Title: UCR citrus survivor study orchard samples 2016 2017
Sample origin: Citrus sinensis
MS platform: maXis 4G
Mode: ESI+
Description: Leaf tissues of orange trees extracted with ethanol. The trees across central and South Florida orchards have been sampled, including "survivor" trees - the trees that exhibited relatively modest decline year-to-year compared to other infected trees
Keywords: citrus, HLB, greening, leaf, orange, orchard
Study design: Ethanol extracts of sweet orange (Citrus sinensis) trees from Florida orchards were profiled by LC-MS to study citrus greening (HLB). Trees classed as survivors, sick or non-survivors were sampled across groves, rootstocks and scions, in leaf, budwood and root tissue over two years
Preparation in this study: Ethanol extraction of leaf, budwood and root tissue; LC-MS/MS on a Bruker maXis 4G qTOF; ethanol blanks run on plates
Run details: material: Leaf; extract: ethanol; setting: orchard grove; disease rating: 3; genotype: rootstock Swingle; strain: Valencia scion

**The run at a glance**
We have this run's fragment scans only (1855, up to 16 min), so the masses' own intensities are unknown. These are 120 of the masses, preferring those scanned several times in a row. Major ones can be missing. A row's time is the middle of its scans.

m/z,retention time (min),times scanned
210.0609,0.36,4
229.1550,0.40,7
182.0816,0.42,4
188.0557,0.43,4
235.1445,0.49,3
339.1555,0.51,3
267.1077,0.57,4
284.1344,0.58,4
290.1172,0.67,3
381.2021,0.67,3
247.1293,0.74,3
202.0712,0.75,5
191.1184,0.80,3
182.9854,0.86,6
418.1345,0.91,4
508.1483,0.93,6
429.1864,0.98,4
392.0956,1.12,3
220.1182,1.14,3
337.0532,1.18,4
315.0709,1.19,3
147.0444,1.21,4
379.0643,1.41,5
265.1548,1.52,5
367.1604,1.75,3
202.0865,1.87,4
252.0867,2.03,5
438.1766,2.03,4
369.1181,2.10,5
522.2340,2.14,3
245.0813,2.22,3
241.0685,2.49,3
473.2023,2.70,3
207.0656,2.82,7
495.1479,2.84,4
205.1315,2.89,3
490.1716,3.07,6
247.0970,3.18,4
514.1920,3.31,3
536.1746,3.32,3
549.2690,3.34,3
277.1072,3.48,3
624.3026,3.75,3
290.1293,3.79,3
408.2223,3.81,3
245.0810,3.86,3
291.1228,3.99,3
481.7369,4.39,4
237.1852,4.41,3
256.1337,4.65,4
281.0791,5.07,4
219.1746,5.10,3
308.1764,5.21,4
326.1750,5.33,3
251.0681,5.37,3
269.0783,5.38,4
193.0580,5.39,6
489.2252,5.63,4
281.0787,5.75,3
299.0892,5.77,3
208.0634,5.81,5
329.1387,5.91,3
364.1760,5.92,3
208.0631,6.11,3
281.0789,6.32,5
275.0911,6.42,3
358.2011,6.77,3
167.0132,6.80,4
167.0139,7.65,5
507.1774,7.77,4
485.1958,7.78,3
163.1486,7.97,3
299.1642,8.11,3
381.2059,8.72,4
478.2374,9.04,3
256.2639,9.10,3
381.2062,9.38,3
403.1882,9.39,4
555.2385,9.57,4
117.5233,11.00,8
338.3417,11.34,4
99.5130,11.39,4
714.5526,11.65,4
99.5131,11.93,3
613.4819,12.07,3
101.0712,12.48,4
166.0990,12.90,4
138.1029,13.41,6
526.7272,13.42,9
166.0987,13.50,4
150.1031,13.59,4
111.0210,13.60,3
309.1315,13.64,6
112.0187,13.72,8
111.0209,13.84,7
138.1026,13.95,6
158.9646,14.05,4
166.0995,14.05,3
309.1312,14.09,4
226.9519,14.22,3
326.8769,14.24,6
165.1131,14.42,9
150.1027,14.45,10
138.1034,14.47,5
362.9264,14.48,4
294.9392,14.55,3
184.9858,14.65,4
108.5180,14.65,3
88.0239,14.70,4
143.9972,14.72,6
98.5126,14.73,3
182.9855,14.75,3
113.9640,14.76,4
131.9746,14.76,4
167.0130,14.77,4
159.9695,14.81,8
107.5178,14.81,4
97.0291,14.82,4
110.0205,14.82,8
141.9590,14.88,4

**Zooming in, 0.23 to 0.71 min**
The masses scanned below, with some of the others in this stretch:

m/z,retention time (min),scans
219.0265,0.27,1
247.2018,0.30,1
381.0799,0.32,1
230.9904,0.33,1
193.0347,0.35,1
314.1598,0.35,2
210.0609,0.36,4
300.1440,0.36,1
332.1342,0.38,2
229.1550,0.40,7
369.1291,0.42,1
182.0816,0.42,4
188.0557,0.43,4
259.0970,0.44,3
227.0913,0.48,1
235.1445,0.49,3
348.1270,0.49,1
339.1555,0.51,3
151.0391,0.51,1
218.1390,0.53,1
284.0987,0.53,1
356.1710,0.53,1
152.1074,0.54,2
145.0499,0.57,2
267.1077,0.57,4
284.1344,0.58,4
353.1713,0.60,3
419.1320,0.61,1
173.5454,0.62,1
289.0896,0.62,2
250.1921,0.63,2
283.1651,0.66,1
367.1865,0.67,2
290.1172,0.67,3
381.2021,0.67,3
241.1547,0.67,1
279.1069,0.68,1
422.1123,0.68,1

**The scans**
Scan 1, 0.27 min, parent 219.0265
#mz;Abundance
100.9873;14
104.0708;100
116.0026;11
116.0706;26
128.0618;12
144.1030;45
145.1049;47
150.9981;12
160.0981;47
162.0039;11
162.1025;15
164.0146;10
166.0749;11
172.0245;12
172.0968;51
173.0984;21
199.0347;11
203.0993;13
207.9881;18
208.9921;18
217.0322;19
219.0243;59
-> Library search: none. Formula: undetermined.

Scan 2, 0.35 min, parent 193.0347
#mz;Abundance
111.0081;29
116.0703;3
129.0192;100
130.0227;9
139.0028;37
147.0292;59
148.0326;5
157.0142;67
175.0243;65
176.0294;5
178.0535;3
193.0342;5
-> Putatively Citric acid (C6H8O7, [M+H]+): O=C(O)CC(O)(CC(=O)O)C(=O)O No standard was run, so an isomer is possible.
Fragment ions: m/z 193.0342 C6H9O7+ (precursor); m/z 175.0243 C6H7O6+; m/z 157.0142 C6H5O5+; m/z 147.0292 C5H7O5+; m/z 129.0192 C5H5O4+; m/z 111.0081 C5H3O3+

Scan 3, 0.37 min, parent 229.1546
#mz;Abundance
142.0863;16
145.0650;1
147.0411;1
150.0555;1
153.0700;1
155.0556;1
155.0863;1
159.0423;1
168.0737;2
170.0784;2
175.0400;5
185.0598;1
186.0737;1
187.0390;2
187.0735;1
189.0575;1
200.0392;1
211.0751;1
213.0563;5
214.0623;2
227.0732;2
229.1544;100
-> Best ion formula, uncertain: C11H21N2O3+. A better scan would help confirm this.

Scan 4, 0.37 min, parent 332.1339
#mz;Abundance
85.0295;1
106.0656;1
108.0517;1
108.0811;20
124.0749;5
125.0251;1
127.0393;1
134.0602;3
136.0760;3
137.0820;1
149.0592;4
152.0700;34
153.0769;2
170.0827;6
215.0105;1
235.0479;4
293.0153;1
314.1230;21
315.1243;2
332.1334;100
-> [M+H]+ of C14H21NO8; a weak lead is Pyridoxine + O-Hex, Cc1ncc(COC2OC(CO)C(O)C(O)C2O)c(CO)c1O or something close to it. Class: Pyridines and derivatives.
Chance of each structure for C14H21NO8 [M+H]+: Pyridoxine + O-Hex, Cc1ncc(COC2OC(CO)C(O)C(O)C2O)c(CO)c1O: 0.23; Cc1ncc(COCC2OC(O)C(O)C(O)C2O)c(CO)c1O: 0.06; Cc1ncc(COC2(CO)OC(CO)C(O)C2O)c(CO)c1O: 0.04; none of these: 0.67
Fragment ions: m/z 332.1334 C14H22NO8+ (precursor); m/z 314.1230 C14H20NO7+; m/z 235.0479 C11H9NO5+•; m/z 153.0769 C5H13O5+; m/z 152.0700 C8H10NO2+; m/z 149.0592 C9H9O2+; m/z 136.0760 C8H10NO+; m/z 134.0602 C8H8NO+; m/z 127.0393 C6H7O3+; m/z 124.0749 C7H10NO+; m/z 108.0811 C7H10N+; m/z 85.0295 C4H5O2+

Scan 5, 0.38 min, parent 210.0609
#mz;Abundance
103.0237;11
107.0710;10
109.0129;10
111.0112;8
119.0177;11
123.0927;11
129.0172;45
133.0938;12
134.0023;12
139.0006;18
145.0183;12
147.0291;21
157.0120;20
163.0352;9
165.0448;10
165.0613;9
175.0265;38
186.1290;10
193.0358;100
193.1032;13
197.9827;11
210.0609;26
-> Appears at about the same time as scan 2, and together they fit one molecule, C6H8O7, as [M+H]+ there and [M+NH4]+ here. So this ion is probably C6H12NO7+.

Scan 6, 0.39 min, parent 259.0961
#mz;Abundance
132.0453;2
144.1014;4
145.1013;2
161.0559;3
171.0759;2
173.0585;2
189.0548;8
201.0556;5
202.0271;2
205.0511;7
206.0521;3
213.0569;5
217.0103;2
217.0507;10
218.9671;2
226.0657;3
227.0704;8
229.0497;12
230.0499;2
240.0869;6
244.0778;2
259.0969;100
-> Composition C15H15O4+; not identified further.

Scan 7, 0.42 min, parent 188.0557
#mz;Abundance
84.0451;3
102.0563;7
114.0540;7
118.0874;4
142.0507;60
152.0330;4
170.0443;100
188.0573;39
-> Composition C7H10NO5+; not identified further. A better scan would help confirm this.
Fragment ions: m/z 188.0573 C7H10NO5+ (precursor); m/z 170.0443 C7H8NO4+; m/z 142.0507 C6H8NO3+

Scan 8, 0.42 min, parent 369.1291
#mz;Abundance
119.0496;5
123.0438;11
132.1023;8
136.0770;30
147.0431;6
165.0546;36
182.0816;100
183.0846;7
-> Likely formula C16H20N2O8 ([M+H]+, ion C16H21N2O8+).
Fragment ions: m/z 182.0816 C9H12NO3+; m/z 165.0546 C9H9O3+; m/z 132.1023 C6H14NO2+; m/z 123.0438 C7H7O2+; m/z 119.0496 C8H7O+

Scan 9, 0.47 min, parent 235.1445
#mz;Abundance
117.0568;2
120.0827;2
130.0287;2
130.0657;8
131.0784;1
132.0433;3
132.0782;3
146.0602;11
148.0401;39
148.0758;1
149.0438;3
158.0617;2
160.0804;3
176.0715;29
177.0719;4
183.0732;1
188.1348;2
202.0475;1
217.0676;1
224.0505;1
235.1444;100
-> Likely formula C13H19N2O2 ([M]+, ion C13H19N2O2+).
Chance of each structure for C13H19N2O2 [M]+: C[N+](C)(C)CCC1(O)C(=O)Nc2ccccc21 (in silico): 0.18; none of these: 0.82
Fragment ions: m/z 235.1444 C13H19N2O2+ (precursor); m/z 176.0715 C10H10NO2+; m/z 148.0401 C8H6NO2+; m/z 146.0602 C9H8NO+; m/z 130.0657 C9H8N+

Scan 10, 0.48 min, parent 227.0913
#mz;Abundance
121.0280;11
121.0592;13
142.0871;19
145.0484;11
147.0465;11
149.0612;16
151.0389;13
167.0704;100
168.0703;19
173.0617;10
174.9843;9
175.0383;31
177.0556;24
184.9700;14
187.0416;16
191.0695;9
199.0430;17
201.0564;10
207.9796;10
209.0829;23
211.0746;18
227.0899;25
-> Composition C11H15O5+; not identified further.

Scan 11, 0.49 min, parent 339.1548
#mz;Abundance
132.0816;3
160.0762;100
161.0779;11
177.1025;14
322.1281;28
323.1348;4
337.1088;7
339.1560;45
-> Likely formula C16H22N2O6 ([M+H]+, ion C16H23N2O6+).
Chance of each structure for C16H22N2O6 [M+H]+: NCCc1c[nH]c2ccc(OC3OC(CO)C(O)C(O)C3O)cc12 (in silico): 0.09; NCCc1cn(C2CC(O)C(O)C(O)(CO)O2)c2ccc(O)cc12: 0.03; NCCc1c[nH]c2cc(OC3OC(CO)C(O)C(O)C3O)ccc12 (in silico): 0.03; none of these: 0.85
Fragment ions: m/z 339.1560 C16H23N2O6+ (precursor); m/z 322.1281 C16H20NO6+; m/z 177.1025 C10H13N2O+; m/z 160.0762 C10H10NO+

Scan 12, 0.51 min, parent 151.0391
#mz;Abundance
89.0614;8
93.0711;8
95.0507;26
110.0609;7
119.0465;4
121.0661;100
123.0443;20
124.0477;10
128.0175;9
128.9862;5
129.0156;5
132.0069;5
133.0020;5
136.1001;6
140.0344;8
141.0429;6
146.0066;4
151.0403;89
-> Likely formula C8H6O3 ([M+H]+, ion C8H7O3+).

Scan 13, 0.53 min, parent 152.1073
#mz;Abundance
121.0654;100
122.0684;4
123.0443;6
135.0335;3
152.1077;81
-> Composition C9H14NO+; not identified further. A better scan would help confirm this.
Fragment ions: m/z 152.1077 C9H14NO+ (precursor); m/z 121.0654 C8H9O+

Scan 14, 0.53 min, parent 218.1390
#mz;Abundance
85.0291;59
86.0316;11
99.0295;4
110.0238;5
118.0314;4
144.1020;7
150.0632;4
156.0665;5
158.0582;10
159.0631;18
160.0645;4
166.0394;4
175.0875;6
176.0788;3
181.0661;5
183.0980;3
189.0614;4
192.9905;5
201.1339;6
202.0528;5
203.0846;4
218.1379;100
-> Composition C10H20NO4+; not identified further.
Fragment ions: m/z 218.1379 C10H20NO4+ (precursor); m/z 156.0665 C7H10NO3+; m/z 144.1020 C7H14NO2+; m/z 110.0238 C5H4NO2+; m/z 85.0291 C4H5O2+

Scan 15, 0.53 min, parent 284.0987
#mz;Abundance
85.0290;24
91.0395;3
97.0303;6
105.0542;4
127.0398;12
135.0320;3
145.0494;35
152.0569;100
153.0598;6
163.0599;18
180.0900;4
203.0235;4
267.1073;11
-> [M+H]+ of C10H13N5O5; a weak lead is Guanosine, Nc1nc2c(ncn2C2OC(CO)C(O)C2O)c(=O)[nH]1 or something close to it.
Chance of each structure for C10H13N5O5 [M+H]+: Crotonoside, Nc1nc(O)nc2c1ncn2C1OC(CO)C(O)C1O: 0.05; Guanosine, Nc1nc2c(ncn2C2OC(CO)C(O)C2O)c(=O)[nH]1: 0.05; none of these: 0.90
Fragment ions: m/z 163.0599 C6H11O5+; m/z 152.0569 C5H6N5O+; m/z 145.0494 C6H9O4+; m/z 127.0398 C6H7O3+; m/z 105.0542 C4H9O3+; m/z 85.0290 C4H5O2+

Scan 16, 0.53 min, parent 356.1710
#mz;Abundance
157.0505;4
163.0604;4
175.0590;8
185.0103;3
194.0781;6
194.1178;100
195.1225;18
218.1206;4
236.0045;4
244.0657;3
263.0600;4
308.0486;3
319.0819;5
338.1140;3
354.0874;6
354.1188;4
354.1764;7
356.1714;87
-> Best ion formula, uncertain: C17H26NO7+.
Fragment ions: m/z 356.1714 C17H26NO7+ (precursor); m/z 194.1178 C11H16NO2+; m/z 157.0505 C7H9O4+

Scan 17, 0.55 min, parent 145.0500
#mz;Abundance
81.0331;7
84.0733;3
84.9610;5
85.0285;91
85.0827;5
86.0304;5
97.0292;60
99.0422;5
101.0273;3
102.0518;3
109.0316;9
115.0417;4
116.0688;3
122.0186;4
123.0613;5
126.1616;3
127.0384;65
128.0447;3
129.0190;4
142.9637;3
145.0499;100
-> Composition C6H9O4+; not identified further. A better scan would help confirm this.
Fragment ions: m/z 145.0499 C6H9O4+ (precursor); m/z 129.0190 C5H5O4+; m/z 127.0384 C6H7O3+; m/z 97.0292 C5H5O2+; m/z 85.0285 C4H5O2+; m/z 81.0331 C5H5O+

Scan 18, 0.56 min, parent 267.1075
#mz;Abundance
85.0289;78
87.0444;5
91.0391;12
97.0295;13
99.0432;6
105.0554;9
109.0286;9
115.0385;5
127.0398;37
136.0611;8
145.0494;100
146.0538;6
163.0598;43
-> Best ion formula, uncertain: C10H19O8+.
Fragment ions: m/z 163.0598 C6H11O5+; m/z 145.0494 C6H9O4+; m/z 127.0398 C6H7O3+; m/z 115.0385 C5H7O3+; m/z 109.0286 C6H5O2+; m/z 105.0554 C4H9O3+; m/z 97.0295 C5H5O2+; m/z 91.0391 C3H7O3+; m/z 87.0444 C4H7O2+; m/z 85.0289 C4H5O2+

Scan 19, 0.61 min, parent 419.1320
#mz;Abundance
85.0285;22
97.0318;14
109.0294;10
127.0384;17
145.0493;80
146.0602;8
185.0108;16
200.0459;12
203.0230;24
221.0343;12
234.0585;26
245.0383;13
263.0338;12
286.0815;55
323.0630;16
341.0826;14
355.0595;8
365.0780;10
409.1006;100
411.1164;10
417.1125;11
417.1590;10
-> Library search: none. Formula: undetermined. Fragments with one fitting formula: 109.0294 C6H5O2+, 85.0285 C4H5O2+.

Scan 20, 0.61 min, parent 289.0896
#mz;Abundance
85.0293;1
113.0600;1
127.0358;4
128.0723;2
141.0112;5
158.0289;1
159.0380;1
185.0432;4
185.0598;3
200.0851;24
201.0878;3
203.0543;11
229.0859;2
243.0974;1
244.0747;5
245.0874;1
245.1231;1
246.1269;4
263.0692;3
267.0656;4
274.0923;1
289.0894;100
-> Likely formula C10H18O8 ([M+Na]+, ion C10H18NaO8+).

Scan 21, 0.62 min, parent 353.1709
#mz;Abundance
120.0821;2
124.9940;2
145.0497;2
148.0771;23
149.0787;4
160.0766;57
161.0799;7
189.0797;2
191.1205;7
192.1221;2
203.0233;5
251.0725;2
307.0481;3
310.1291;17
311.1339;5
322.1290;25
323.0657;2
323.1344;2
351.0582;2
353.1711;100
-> Best ion formula, uncertain: C17H25N2O6+. A better scan would help confirm this.
Fragment ions: m/z 353.1711 C17H25N2O6+ (precursor); m/z 322.1290 C16H20NO6+; m/z 310.1291 C15H20NO6+; m/z 160.0766 C10H10NO+

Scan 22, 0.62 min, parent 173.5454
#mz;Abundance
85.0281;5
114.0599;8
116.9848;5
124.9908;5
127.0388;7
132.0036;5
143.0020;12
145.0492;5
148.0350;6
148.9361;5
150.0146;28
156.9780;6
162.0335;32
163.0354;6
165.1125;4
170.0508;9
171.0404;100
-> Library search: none. Formula: undetermined.

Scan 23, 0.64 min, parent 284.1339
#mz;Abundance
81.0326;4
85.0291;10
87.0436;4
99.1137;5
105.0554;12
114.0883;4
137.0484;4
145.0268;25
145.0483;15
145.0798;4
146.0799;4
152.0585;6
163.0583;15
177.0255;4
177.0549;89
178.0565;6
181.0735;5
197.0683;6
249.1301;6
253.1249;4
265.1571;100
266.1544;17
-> Comes out with scan 20, and together they fit one molecule, C10H18O8, as [M+Na]+ there and [M+NH4]+ here. That would make the ion C10H22NO8+.

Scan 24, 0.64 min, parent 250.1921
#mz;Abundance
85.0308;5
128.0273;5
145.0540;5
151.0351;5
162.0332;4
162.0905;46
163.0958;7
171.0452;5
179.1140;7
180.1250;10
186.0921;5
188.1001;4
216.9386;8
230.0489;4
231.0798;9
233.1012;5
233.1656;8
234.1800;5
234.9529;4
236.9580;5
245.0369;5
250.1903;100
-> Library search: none. Formula: undetermined. Losses from the precursor: NH3 to 233.1656.

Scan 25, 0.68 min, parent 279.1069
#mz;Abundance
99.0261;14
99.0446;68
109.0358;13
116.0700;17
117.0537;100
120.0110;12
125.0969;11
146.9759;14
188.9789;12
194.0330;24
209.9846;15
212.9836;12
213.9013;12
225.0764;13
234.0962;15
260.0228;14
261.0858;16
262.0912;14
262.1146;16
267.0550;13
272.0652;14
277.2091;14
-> Best ion formula, uncertain: C11H19O8+. A better scan would help confirm this. Much of the strong signal is not assigned to this ion.

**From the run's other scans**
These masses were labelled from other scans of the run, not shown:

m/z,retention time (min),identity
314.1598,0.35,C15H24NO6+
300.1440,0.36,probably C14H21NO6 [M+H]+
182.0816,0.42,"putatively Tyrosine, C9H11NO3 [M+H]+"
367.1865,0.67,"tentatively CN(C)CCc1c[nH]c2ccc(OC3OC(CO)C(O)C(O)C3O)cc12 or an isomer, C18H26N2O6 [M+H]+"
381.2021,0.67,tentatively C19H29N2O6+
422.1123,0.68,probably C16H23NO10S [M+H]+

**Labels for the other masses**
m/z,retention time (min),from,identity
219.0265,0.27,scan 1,unassigned
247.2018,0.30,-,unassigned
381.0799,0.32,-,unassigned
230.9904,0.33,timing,probably [M+K]+ of the molecule that gives 193.0347 (putatively Citric acid)
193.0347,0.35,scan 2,"putatively Citric acid, C6H8O7 [M+H]+"
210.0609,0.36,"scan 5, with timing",probably [M+NH4]+ of the molecule that gives 193.0347 (putatively Citric acid)
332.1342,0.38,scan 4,"tentatively Pyridoxine + O-Hex or an isomer, C14H21NO8 [M+H]+"
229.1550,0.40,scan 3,tentatively C11H21N2O3+
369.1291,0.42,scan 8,probably C16H20N2O8 [M+H]+
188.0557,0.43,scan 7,probably C7H10NO5+
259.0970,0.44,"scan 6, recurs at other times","probably C15H15O4+ (perhaps background, or a peak's tail)"
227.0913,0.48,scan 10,probably C11H15O5+
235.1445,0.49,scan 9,probably C13H19N2O2 [M]+
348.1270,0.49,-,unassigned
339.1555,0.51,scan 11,probably C16H22N2O6 [M+H]+
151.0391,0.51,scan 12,probably C8H6O3 [M+H]+
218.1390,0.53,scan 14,C10H20NO4+
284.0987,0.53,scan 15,"tentatively Guanosine or an isomer, C10H13N5O5 [M+H]+"
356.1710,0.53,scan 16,tentatively C17H26NO7+
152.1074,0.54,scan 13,probably C9H14NO+
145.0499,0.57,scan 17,probably C6H9O4+
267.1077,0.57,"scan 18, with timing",probably [M+H]+ of the molecule that gives 289.0896 (C10H18O8)
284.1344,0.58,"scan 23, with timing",probably [M+NH4]+ of the molecule that gives 289.0896 (C10H18O8)
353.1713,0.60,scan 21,tentatively C17H25N2O6+
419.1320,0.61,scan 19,unassigned
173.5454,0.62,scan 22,unassigned
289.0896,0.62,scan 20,probably C10H18O8 [M+Na]+
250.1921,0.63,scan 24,unassigned
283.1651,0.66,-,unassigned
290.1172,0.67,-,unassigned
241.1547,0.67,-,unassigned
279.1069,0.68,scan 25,tentatively C11H19O8+ (the spectrum may be mixed)

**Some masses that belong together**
- At 0.35 min, 3 masses probably come from one molecule, putatively Citric acid (C6H8O7): 193.0347 [M+H]+, 210.0609 [M+NH4]+ and 230.9904 [M+K]+.
- At 0.62 min, 3 masses probably come from one molecule, C10H18O8: 289.0896 [M+Na]+, 267.1077 [M+H]+ and 284.1344 [M+NH4]+.